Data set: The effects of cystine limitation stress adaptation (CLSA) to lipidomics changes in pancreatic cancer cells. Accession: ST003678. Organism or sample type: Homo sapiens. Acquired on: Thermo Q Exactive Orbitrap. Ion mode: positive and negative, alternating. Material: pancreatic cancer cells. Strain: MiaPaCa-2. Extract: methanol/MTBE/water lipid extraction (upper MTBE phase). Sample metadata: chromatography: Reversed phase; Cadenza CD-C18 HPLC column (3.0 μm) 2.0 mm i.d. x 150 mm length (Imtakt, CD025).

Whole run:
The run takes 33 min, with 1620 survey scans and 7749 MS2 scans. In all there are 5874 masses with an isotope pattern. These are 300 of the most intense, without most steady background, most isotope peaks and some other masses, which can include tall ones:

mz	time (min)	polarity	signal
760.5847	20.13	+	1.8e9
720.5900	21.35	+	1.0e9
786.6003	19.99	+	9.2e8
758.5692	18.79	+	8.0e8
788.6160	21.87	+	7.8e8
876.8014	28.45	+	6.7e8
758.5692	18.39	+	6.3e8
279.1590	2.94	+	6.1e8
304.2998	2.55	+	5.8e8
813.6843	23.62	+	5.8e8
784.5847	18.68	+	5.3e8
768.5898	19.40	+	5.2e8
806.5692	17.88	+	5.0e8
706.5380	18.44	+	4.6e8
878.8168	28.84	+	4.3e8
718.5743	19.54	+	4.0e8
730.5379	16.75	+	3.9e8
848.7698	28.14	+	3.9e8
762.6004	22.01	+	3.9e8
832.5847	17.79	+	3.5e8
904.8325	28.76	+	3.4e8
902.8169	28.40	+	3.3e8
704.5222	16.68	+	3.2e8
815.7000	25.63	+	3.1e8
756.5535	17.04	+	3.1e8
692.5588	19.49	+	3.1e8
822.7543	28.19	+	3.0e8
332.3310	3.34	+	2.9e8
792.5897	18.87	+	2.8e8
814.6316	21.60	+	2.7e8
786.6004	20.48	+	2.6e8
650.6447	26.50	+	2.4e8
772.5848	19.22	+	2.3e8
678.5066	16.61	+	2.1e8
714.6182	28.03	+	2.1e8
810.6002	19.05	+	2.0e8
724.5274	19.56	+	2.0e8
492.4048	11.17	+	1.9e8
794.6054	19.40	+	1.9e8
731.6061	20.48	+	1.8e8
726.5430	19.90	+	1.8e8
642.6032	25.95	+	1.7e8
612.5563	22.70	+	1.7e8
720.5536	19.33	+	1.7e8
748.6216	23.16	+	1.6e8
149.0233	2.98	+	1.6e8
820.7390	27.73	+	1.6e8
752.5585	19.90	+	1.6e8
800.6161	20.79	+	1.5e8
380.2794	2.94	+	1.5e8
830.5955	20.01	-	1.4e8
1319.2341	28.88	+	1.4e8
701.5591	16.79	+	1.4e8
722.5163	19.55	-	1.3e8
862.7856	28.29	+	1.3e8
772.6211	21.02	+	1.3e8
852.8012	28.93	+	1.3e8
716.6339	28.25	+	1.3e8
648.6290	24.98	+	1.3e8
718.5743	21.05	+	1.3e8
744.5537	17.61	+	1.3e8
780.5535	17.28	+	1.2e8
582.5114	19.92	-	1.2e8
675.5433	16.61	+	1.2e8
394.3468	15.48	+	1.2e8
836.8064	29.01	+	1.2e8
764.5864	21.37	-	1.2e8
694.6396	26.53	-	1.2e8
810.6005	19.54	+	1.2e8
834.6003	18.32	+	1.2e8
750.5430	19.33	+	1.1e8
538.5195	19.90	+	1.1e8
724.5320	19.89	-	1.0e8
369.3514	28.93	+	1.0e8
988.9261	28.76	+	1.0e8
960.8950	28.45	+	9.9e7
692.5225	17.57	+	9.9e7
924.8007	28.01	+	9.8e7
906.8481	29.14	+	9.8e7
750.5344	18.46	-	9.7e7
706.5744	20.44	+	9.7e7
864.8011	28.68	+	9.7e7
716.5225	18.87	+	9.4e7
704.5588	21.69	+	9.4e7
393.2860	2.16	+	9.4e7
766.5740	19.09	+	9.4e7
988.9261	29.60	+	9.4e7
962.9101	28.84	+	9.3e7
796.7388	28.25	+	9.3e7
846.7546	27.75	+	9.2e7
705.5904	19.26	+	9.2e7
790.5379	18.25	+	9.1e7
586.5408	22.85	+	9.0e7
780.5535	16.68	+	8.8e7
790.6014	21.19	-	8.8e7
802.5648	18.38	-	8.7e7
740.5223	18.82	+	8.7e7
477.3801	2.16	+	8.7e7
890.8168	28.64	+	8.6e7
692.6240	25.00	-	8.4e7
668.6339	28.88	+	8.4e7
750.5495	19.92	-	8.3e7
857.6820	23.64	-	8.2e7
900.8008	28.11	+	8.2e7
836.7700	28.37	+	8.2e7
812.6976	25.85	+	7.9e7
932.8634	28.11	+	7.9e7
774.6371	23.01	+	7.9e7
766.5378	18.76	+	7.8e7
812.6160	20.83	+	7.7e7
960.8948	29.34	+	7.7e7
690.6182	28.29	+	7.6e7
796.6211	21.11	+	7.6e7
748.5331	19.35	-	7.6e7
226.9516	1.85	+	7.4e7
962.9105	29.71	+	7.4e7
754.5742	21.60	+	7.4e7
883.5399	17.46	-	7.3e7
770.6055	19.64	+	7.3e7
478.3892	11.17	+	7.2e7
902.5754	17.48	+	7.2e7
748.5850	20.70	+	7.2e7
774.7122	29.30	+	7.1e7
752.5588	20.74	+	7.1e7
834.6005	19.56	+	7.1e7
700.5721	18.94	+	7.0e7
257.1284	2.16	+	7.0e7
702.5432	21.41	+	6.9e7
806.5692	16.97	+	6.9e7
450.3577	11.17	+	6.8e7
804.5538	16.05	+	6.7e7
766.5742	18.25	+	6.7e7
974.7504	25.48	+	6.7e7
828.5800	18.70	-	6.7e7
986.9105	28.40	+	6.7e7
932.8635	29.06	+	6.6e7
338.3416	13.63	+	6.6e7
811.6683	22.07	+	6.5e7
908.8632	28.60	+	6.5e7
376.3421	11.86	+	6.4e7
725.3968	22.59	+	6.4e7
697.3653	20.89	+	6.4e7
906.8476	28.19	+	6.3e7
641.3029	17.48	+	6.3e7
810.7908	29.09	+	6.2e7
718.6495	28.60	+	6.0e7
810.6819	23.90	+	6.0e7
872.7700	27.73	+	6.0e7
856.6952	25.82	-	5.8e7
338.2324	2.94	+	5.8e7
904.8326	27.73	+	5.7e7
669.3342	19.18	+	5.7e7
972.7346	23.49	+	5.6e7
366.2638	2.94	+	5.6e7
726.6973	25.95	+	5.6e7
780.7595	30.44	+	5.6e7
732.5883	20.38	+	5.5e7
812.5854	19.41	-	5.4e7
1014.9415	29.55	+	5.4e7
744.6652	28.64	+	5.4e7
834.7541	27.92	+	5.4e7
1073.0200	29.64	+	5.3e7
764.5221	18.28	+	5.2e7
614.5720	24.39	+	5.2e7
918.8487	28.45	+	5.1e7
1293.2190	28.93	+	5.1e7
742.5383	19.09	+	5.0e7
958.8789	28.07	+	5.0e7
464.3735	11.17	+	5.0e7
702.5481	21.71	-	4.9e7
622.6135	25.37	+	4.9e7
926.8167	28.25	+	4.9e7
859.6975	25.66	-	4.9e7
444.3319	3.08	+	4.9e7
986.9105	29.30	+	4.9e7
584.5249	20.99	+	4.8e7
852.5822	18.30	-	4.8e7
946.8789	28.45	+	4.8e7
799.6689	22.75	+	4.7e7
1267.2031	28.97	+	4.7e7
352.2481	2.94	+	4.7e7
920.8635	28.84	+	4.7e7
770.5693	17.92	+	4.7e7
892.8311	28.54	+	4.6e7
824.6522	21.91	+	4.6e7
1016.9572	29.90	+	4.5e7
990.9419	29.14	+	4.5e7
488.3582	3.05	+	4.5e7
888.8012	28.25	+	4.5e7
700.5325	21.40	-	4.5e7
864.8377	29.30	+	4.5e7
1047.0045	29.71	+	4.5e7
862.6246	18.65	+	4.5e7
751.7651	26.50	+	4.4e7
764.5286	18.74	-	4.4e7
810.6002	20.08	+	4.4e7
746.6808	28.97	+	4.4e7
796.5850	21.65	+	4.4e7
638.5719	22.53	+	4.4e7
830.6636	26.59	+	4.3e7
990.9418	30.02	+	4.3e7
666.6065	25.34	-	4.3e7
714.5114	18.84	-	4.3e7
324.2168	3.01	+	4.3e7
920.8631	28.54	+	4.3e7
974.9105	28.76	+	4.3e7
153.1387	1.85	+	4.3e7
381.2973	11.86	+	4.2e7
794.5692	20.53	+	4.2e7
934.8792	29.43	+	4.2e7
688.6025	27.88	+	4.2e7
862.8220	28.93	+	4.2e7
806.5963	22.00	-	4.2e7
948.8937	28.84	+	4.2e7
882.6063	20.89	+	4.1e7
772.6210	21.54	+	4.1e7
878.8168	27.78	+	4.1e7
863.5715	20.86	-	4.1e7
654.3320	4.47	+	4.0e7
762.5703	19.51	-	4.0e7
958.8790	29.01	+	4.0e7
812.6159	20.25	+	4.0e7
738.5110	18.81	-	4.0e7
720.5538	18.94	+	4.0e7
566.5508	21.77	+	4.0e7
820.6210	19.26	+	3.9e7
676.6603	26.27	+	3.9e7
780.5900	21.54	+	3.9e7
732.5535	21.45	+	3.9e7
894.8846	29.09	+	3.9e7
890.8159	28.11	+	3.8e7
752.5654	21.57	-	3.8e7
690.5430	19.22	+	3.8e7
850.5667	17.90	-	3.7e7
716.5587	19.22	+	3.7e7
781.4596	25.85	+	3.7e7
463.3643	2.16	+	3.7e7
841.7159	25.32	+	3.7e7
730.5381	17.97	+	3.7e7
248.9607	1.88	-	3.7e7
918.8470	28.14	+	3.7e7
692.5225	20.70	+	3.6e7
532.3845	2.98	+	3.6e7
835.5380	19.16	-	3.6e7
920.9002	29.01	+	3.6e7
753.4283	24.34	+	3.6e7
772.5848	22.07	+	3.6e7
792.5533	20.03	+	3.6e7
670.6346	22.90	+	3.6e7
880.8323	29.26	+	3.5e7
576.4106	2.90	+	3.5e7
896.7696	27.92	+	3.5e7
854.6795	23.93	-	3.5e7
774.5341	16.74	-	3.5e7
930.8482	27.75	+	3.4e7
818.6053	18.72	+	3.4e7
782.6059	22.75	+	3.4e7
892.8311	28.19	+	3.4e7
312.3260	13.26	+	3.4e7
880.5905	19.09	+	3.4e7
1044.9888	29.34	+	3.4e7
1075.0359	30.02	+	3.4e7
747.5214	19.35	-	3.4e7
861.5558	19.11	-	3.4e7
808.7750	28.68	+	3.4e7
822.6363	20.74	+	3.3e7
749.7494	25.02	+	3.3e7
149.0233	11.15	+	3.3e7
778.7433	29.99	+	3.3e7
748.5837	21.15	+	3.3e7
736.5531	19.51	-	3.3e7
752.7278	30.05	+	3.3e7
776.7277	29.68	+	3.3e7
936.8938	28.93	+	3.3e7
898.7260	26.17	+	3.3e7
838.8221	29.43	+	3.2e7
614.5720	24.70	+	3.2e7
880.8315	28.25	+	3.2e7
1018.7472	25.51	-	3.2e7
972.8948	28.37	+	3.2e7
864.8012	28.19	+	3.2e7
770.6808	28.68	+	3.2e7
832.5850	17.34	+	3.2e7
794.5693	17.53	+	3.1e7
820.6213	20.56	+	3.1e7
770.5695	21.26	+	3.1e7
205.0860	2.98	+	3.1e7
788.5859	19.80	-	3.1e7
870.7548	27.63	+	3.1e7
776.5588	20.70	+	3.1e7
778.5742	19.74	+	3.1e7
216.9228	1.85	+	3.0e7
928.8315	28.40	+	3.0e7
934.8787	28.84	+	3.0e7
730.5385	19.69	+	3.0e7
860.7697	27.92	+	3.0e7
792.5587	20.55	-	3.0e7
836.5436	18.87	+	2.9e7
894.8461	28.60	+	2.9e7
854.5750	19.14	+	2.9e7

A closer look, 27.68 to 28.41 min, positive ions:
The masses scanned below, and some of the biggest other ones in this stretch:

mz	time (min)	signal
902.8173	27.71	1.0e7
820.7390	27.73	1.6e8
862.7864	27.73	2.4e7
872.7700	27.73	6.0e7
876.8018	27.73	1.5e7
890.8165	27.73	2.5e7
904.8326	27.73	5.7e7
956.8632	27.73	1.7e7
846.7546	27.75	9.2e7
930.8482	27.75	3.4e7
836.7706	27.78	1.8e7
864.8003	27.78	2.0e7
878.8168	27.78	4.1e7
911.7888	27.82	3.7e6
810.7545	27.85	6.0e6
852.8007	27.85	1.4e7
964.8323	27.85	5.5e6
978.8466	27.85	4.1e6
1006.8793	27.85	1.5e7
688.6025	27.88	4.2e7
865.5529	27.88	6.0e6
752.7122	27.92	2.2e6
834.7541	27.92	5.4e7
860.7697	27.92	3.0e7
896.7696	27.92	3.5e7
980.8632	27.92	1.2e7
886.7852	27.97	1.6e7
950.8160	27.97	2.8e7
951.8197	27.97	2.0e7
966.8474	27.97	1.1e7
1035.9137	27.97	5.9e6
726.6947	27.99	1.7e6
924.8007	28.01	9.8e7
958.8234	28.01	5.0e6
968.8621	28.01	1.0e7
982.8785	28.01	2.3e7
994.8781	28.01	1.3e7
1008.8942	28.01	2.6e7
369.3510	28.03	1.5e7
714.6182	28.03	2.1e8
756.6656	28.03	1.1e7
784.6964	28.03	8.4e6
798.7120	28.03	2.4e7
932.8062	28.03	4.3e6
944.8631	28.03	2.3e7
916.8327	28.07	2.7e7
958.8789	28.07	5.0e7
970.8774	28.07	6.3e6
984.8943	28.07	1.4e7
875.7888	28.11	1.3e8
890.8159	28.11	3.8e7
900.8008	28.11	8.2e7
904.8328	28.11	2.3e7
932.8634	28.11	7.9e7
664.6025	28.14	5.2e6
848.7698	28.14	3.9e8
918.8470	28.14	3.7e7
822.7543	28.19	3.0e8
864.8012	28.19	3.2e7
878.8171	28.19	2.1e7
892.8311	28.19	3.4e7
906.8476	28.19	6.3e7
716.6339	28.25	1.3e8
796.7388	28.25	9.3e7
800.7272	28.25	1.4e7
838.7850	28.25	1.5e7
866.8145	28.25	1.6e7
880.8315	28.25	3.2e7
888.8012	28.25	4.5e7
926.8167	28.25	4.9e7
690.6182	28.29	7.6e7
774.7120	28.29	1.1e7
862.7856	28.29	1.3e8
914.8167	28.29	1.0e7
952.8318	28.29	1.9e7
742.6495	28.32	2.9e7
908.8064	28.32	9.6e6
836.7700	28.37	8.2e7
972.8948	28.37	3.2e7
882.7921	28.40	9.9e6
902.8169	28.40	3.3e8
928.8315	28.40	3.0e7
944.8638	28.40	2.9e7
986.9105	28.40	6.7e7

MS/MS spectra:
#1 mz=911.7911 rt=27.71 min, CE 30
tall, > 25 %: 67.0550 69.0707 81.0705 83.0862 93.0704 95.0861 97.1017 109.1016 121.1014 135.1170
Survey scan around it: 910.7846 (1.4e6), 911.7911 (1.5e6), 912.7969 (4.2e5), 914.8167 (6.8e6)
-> Best ion formula, uncertain: C58H104NO6+.

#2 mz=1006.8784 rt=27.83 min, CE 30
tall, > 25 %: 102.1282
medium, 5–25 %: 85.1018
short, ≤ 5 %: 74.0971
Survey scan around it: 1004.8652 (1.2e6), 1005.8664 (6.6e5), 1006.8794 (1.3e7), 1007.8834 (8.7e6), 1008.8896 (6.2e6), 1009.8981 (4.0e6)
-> Best ion formula, uncertain: C65H116NO6+.
Peak assignments: 85.1018 C6H13+

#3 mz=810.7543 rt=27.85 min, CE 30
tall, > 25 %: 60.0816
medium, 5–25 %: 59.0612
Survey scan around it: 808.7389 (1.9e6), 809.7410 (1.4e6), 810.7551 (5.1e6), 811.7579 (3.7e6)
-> Composition C50H100NO6+; not identified further.

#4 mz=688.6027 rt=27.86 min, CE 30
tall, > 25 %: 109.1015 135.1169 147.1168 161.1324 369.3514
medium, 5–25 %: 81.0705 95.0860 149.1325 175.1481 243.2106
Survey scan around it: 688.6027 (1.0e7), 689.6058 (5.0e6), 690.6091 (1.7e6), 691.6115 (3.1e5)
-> Fragments are those of a cholesteryl ester. Mass fits CE 20:5, C47H74O2, as [M+NH4]+.
Peak assignments: 369.3514 C27H45+ | 243.2106 C18H27+ | 175.1481 C13H19+ | 161.1324 C12H17+ | 149.1325 C11H17+ | 147.1168 C11H15+ | 135.1169 C10H15+ | 109.1015 C8H13+ | 95.0860 C7H11+ | 81.0705 C6H9+

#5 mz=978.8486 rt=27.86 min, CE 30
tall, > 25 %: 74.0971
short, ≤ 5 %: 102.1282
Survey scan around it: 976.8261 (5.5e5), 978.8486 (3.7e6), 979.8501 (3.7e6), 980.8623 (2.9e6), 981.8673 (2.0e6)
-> Composition C63H112NO6+; not identified further.
Peak assignments: 74.0971 C4H12N+

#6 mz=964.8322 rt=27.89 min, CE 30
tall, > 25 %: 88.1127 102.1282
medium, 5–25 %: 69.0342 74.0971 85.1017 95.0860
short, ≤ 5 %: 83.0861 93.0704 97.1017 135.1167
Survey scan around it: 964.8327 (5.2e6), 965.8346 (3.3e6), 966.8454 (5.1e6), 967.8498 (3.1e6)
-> Composition C62H110NO6+; not identified further.
Peak assignments: 135.1167 C10H15+ | 97.1017 C7H13+ | 95.0860 C7H11+ | 93.0704 C7H9+ | 85.1017 C6H13+ | 83.0861 C6H11+ | 69.0342 C4H5O+

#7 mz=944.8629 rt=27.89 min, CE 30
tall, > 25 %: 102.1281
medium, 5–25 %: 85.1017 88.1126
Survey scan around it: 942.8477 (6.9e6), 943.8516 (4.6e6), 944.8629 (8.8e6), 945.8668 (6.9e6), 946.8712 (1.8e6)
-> Best ion formula, uncertain: C60H114NO6+. The call may need more than this one scan.
Peak assignments: 85.1017 C6H13+

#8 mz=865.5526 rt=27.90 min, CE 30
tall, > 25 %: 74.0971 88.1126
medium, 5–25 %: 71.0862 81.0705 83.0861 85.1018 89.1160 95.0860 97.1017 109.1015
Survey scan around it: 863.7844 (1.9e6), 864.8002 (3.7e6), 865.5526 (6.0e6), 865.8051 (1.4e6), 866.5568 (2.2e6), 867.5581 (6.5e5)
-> Small ions: 109.1015 C8H13+, 97.1017 C7H13+, 95.0860 C7H11+, 88.1126 C5H14N+, 85.1018 C6H13+, 83.0861 C6H11+, 81.0705 C6H9+, 74.0971 C4H12N+, 71.0862 C5H11+.

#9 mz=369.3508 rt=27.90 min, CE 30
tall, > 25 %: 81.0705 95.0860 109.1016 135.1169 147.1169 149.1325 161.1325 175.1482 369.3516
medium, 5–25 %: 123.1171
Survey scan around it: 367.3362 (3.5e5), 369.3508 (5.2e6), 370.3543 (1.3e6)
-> Composition C27H45+; not identified further. Likely class: Steroids and steroid derivatives. Possibly formed in the source.
Peak assignments: 369.3516 precursor | 175.1482 C13H19+ | 161.1325 C12H17+ | 149.1325 C11H17+ | 147.1169 C11H15+ | 135.1169 C10H15+ | 123.1171 C9H15+ | 109.1016 C8H13+ | 95.0860 C7H11+ | 81.0705 C6H9+

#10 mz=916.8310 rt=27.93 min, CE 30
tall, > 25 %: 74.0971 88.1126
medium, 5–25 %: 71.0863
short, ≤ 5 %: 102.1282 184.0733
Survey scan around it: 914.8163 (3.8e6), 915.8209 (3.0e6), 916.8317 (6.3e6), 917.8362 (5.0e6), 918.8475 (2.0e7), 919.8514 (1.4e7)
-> Best ion formula, uncertain: C58H110NO6+.
Peak assignments: 71.0863 C5H11+

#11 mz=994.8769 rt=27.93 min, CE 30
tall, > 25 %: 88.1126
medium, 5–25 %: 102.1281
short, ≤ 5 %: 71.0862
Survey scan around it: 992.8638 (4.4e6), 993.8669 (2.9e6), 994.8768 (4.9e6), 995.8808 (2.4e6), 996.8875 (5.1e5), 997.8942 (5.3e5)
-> Best ion formula, uncertain: C64H116NO6+.
Peak assignments: 71.0862 C5H11+

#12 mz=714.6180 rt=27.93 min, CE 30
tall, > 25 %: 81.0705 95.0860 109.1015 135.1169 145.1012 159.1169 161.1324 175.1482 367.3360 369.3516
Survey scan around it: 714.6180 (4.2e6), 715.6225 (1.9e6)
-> Fragments are those of a cholesteryl ester. Mass fits CE 22:6, C49H76O2, as [M+NH4]+.
Peak assignments: 369.3516 C27H45+ | 367.3360 C27H43+ | 175.1482 C13H19+ | 161.1324 C12H17+ | 159.1169 C12H15+ | 145.1012 C11H13+ | 135.1169 C10H15+ | 109.1015 C8H13+ | 95.0860 C7H11+ | 81.0705 C6H9+

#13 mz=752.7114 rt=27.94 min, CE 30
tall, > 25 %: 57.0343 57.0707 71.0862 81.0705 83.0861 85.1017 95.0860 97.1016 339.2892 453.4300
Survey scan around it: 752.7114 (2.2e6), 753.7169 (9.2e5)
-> Composition C47H94NO5+; not identified further.
Peak assignments: 453.4300 C29H57O3+ | 339.2892 C21H39O3+ | 97.1016 C7H13+ | 95.0860 C7H11+ | 85.1017 C6H13+ | 83.0861 C6H11+ | 81.0705 C6H9+ | 71.0862 C5H11+ | 57.0707 C4H9+ | 57.0343 C3H5O+

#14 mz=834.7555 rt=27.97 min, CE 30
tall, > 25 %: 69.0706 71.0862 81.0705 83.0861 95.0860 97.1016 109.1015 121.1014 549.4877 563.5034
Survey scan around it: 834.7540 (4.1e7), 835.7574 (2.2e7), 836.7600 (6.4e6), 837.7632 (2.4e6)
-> Level 3: TG 49:2 | C52H96O6 | [M+NH4]+.
Peak assignments: 563.5034 C36H67O4+ | 549.4877 C35H65O4+ | 121.1014 C9H13+ | 109.1015 C8H13+ | 97.1016 C7H13+ | 95.0860 C7H11+ | 83.0861 C6H11+ | 81.0705 C6H9+ | 71.0862 C5H11+ | 69.0706 C5H9+

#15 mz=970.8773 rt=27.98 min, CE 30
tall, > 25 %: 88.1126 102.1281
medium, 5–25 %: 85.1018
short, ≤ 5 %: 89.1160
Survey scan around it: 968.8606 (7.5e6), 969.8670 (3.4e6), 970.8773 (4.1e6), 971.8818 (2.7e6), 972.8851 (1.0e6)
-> Small ions: 102.1281 C6H16N+, 88.1126 C5H14N+, 85.1018 C6H13+.

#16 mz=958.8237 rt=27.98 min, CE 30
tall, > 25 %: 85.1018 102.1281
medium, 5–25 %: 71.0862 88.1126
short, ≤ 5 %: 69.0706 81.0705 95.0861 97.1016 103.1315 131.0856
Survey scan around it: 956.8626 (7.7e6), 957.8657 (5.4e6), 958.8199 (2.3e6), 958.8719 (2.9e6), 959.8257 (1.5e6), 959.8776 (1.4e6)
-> Best ion formula, uncertain: C63H108NO5+. Another ion of the same compound would help confirm this. The spectrum may be mixed.
Peak assignments: 102.1281 C6H16N+ | 88.1126 C5H14N+ | 85.1018 C6H13+ | 71.0862 C5H11+

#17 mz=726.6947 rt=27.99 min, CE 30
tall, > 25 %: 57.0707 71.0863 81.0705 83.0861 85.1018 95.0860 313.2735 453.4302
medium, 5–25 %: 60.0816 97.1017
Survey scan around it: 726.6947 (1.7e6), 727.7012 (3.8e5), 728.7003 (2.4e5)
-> Composition C45H92NO5+; not identified further.
Peak assignments: 453.4302 C29H57O3+ | 313.2735 C19H37O3+ | 97.1017 C7H13+ | 95.0860 C7H11+ | 85.1018 C6H13+ | 83.0861 C6H11+ | 81.0705 C6H9+ | 71.0863 C5H11+ | 57.0707 C4H9+

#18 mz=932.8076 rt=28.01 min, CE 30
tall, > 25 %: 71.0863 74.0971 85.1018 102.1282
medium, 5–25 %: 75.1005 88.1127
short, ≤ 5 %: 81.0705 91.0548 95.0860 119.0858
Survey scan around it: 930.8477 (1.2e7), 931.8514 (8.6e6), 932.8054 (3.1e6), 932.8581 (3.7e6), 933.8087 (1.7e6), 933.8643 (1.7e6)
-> Best ion formula, uncertain: C61H106NO5+. The spectrum may be mixed.
Peak assignments: 119.0858 C9H11+ | 85.1018 C6H13+ | 81.0705 C6H9+ | 71.0863 C5H11+

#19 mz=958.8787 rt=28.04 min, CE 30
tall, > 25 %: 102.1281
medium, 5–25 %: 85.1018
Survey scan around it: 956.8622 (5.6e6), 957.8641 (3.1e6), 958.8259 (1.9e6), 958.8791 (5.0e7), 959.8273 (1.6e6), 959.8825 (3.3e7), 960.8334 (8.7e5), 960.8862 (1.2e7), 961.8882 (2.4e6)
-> Best ion formula, uncertain: C61H116NO6+.
Peak assignments: 85.1018 C6H13+

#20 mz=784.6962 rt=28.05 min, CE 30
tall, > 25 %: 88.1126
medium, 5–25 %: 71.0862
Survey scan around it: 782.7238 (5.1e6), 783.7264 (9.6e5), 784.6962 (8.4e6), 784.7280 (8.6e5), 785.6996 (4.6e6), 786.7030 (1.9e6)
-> Small ions: 88.1126 C5H14N+, 71.0862 C5H11+.

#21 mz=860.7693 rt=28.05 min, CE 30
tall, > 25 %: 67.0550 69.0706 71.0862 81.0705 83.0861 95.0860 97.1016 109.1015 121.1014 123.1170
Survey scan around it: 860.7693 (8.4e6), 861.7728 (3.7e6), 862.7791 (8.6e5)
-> [M+NH4]+ of TG 51:3, C54H98O6 (rule-based lipid annotation). Sum composition; the individual chains are not resolved.
Peak assignments: 123.1170 C9H15+ | 121.1014 C9H13+ | 109.1015 C8H13+ | 97.1016 C7H13+ | 95.0860 C7H11+ | 83.0861 C6H11+ | 81.0705 C6H9+ | 71.0862 C5H11+ | 69.0706 C5H9+ | 67.0550 C5H7+

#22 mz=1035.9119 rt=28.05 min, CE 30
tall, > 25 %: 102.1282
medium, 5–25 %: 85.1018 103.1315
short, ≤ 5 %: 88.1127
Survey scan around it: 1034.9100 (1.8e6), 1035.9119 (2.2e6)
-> Best ion formula, uncertain: C67H120NO6+. The selected precursor is its M+1 isotope peak.

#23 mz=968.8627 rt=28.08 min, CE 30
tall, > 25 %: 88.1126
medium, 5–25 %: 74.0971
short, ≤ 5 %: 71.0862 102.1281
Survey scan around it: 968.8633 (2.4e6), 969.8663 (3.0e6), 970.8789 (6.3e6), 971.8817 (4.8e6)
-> Best ion formula, uncertain: C62H114NO6+.
Peak assignments: 71.0862 C5H11+

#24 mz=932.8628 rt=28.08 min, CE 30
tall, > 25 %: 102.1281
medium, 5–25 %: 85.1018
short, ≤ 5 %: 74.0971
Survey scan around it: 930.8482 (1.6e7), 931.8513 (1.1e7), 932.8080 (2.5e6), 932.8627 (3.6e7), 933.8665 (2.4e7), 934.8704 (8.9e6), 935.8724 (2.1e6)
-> Best ion formula, uncertain: C59H114NO6+.
Peak assignments: 85.1018 C6H13+

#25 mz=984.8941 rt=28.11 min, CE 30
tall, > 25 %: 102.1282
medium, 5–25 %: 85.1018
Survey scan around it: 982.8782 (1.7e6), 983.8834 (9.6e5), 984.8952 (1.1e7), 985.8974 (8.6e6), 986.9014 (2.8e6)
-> Best ion formula, uncertain: C63H118NO6+.
Peak assignments: 85.1018 C6H13+

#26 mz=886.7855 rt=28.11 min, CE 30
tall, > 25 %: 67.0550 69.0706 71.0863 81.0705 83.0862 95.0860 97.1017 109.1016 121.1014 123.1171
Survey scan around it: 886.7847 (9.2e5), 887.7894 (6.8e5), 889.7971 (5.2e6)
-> Best ion formula, uncertain: C56H104NO6+.
Peak assignments: 123.1171 C9H15+ | 121.1014 C9H13+ | 109.1016 C8H13+ | 97.1017 C7H13+ | 95.0860 C7H11+ | 83.0862 C6H11+ | 81.0705 C6H9+ | 71.0863 C5H11+ | 69.0706 C5H9+ | 67.0550 C5H7+

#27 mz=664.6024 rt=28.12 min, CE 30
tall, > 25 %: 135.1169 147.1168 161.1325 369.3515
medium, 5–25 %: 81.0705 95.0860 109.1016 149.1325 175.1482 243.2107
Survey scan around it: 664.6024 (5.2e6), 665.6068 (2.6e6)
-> [M+NH4]+ of CE 18:3, C45H74O2 (rule-based lipid annotation).
Peak assignments: 369.3515 C27H45+ | 243.2107 C18H27+ | 175.1482 C13H19+ | 161.1325 C12H17+ | 149.1325 C11H17+ | 147.1168 C11H15+ | 135.1169 C10H15+ | 109.1016 C8H13+ | 95.0860 C7H11+ | 81.0705 C6H9+

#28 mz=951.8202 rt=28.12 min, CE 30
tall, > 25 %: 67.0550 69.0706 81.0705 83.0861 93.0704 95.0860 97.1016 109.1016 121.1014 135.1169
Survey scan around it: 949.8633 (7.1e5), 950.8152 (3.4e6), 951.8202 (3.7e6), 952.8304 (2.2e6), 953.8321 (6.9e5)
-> Best ion formula, uncertain: C61H108NO6+.

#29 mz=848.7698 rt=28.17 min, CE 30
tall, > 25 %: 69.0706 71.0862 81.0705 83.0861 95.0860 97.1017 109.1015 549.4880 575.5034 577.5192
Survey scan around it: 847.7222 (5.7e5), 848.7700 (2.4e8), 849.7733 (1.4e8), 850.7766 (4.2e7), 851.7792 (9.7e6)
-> Lipid: TG 50:2 (C53H98O6, [M+NH4]+). Only the total of carbons and double bonds is known.
Peak assignments: 577.5192 C37H69O4+ | 575.5034 C37H67O4+ | 549.4880 C35H65O4+ | 109.1015 C8H13+ | 97.1017 C7H13+ | 95.0860 C7H11+ | 83.0861 C6H11+ | 81.0705 C6H9+ | 71.0862 C5H11+ | 69.0706 C5H9+

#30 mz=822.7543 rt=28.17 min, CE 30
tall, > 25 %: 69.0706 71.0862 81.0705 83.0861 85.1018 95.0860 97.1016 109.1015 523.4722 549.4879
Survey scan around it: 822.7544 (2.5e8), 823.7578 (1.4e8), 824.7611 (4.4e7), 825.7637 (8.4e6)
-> triacylglycerol; TG 48:1; C51H96O6; [M+NH4]+.
Peak assignments: 549.4879 C35H65O4+ | 523.4722 C33H63O4+ | 109.1015 C8H13+ | 97.1016 C7H13+ | 95.0860 C7H11+ | 85.1018 C6H13+ | 83.0861 C6H11+ | 81.0705 C6H9+ | 71.0862 C5H11+ | 69.0706 C5H9+

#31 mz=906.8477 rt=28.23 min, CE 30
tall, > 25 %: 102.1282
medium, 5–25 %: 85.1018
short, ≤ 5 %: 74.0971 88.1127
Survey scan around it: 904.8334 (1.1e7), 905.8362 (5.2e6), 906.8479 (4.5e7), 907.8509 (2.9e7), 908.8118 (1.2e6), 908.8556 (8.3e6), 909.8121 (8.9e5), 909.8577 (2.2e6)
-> Best ion formula, uncertain: C57H112NO6+.
Peak assignments: 85.1018 C6H13+

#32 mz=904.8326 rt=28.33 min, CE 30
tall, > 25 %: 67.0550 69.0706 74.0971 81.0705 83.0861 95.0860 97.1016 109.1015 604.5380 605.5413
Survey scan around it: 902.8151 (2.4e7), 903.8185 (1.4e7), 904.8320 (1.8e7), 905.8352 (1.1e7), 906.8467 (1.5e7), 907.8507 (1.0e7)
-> Composition C57H110NO6+; not identified further.
Peak assignments: 109.1015 C8H13+ | 97.1016 C7H13+ | 95.0860 C7H11+ | 83.0861 C6H11+ | 81.0705 C6H9+ | 69.0706 C5H9+ | 67.0550 C5H7+

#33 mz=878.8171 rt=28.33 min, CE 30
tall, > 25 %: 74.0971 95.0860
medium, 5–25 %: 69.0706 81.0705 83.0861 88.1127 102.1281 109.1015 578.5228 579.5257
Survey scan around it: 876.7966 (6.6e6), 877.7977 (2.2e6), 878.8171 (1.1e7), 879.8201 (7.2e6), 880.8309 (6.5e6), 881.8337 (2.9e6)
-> Composition C55H108NO6+; not identified further. This scan alone may not settle the call.
Peak assignments: 109.1015 C8H13+ | 95.0860 C7H11+ | 83.0861 C6H11+ | 81.0705 C6H9+ | 69.0706 C5H9+

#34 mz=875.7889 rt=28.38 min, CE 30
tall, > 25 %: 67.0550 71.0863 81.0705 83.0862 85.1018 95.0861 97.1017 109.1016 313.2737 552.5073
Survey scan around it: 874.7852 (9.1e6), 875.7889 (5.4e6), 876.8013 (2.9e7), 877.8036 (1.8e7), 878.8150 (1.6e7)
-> Best ion formula, uncertain: C55H104NO6+.

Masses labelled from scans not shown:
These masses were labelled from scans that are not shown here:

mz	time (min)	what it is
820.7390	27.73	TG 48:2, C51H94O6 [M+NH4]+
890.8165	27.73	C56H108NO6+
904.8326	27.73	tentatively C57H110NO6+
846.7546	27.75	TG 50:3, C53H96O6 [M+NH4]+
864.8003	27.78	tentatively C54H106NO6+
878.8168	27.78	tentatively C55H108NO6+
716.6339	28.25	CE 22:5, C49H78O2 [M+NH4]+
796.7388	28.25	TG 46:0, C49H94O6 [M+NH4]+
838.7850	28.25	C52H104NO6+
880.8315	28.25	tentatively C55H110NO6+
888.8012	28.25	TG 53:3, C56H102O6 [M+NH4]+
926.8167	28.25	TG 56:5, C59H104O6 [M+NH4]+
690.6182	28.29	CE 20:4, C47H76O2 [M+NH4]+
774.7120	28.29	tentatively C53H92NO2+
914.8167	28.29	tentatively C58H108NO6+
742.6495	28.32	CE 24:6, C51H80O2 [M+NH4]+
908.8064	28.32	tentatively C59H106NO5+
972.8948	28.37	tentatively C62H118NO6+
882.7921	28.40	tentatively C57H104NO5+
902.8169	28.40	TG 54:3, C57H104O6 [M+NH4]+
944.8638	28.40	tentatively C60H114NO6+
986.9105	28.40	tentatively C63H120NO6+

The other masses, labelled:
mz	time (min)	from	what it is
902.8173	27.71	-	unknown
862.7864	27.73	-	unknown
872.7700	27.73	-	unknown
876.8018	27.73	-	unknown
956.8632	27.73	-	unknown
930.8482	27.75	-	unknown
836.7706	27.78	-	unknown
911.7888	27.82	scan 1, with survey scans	probably an isotope peak of 910.7856
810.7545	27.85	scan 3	C50H100NO6+
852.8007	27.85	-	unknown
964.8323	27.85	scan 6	C62H110NO6+
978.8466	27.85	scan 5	C63H112NO6+
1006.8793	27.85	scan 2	tentatively C65H116NO6+
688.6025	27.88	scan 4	CE 20:5, C47H74O2 [M+NH4]+
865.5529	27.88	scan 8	unknown
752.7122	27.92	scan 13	C47H94NO5+
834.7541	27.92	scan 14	TG 49:2, C52H96O6 [M+NH4]+
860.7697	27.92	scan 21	TG 51:3, C54H98O6 [M+NH4]+
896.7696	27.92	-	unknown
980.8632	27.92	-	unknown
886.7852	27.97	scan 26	tentatively C56H104NO6+
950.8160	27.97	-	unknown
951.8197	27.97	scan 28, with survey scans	probably an isotope peak of 950.8160
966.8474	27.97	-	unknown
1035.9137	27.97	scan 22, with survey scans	probably an isotope peak of 1034.9102
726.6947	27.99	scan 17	C45H92NO5+
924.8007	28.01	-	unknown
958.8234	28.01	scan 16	tentatively C63H108NO5+ (the spectrum may be mixed)
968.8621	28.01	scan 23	tentatively C62H114NO6+
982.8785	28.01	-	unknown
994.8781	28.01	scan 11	tentatively C64H116NO6+
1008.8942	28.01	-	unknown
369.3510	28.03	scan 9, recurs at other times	C27H45+ (perhaps background, or a peak's tail)
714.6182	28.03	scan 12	CE 22:6, C49H76O2 [M+NH4]+
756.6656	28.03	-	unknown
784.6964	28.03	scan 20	unknown
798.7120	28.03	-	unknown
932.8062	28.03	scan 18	tentatively C61H106NO5+ (the spectrum may be mixed)
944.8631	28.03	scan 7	tentatively C60H114NO6+
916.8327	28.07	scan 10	tentatively C58H110NO6+
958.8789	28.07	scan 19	tentatively C61H116NO6+
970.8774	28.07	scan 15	unknown
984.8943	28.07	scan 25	tentatively C63H118NO6+
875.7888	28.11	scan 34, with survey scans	probably an isotope peak of 874.7855
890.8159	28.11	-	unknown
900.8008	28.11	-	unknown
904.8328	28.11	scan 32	C57H110NO6+
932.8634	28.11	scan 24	tentatively C59H114NO6+
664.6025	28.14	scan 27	CE 18:3, C45H74O2 [M+NH4]+
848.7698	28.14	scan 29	TG 50:2, C53H98O6 [M+NH4]+
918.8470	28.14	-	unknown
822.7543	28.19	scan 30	TG 48:1, C51H96O6 [M+NH4]+
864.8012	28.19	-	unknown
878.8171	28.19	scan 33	probably C55H108NO6+
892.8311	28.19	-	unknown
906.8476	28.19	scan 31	tentatively C57H112NO6+
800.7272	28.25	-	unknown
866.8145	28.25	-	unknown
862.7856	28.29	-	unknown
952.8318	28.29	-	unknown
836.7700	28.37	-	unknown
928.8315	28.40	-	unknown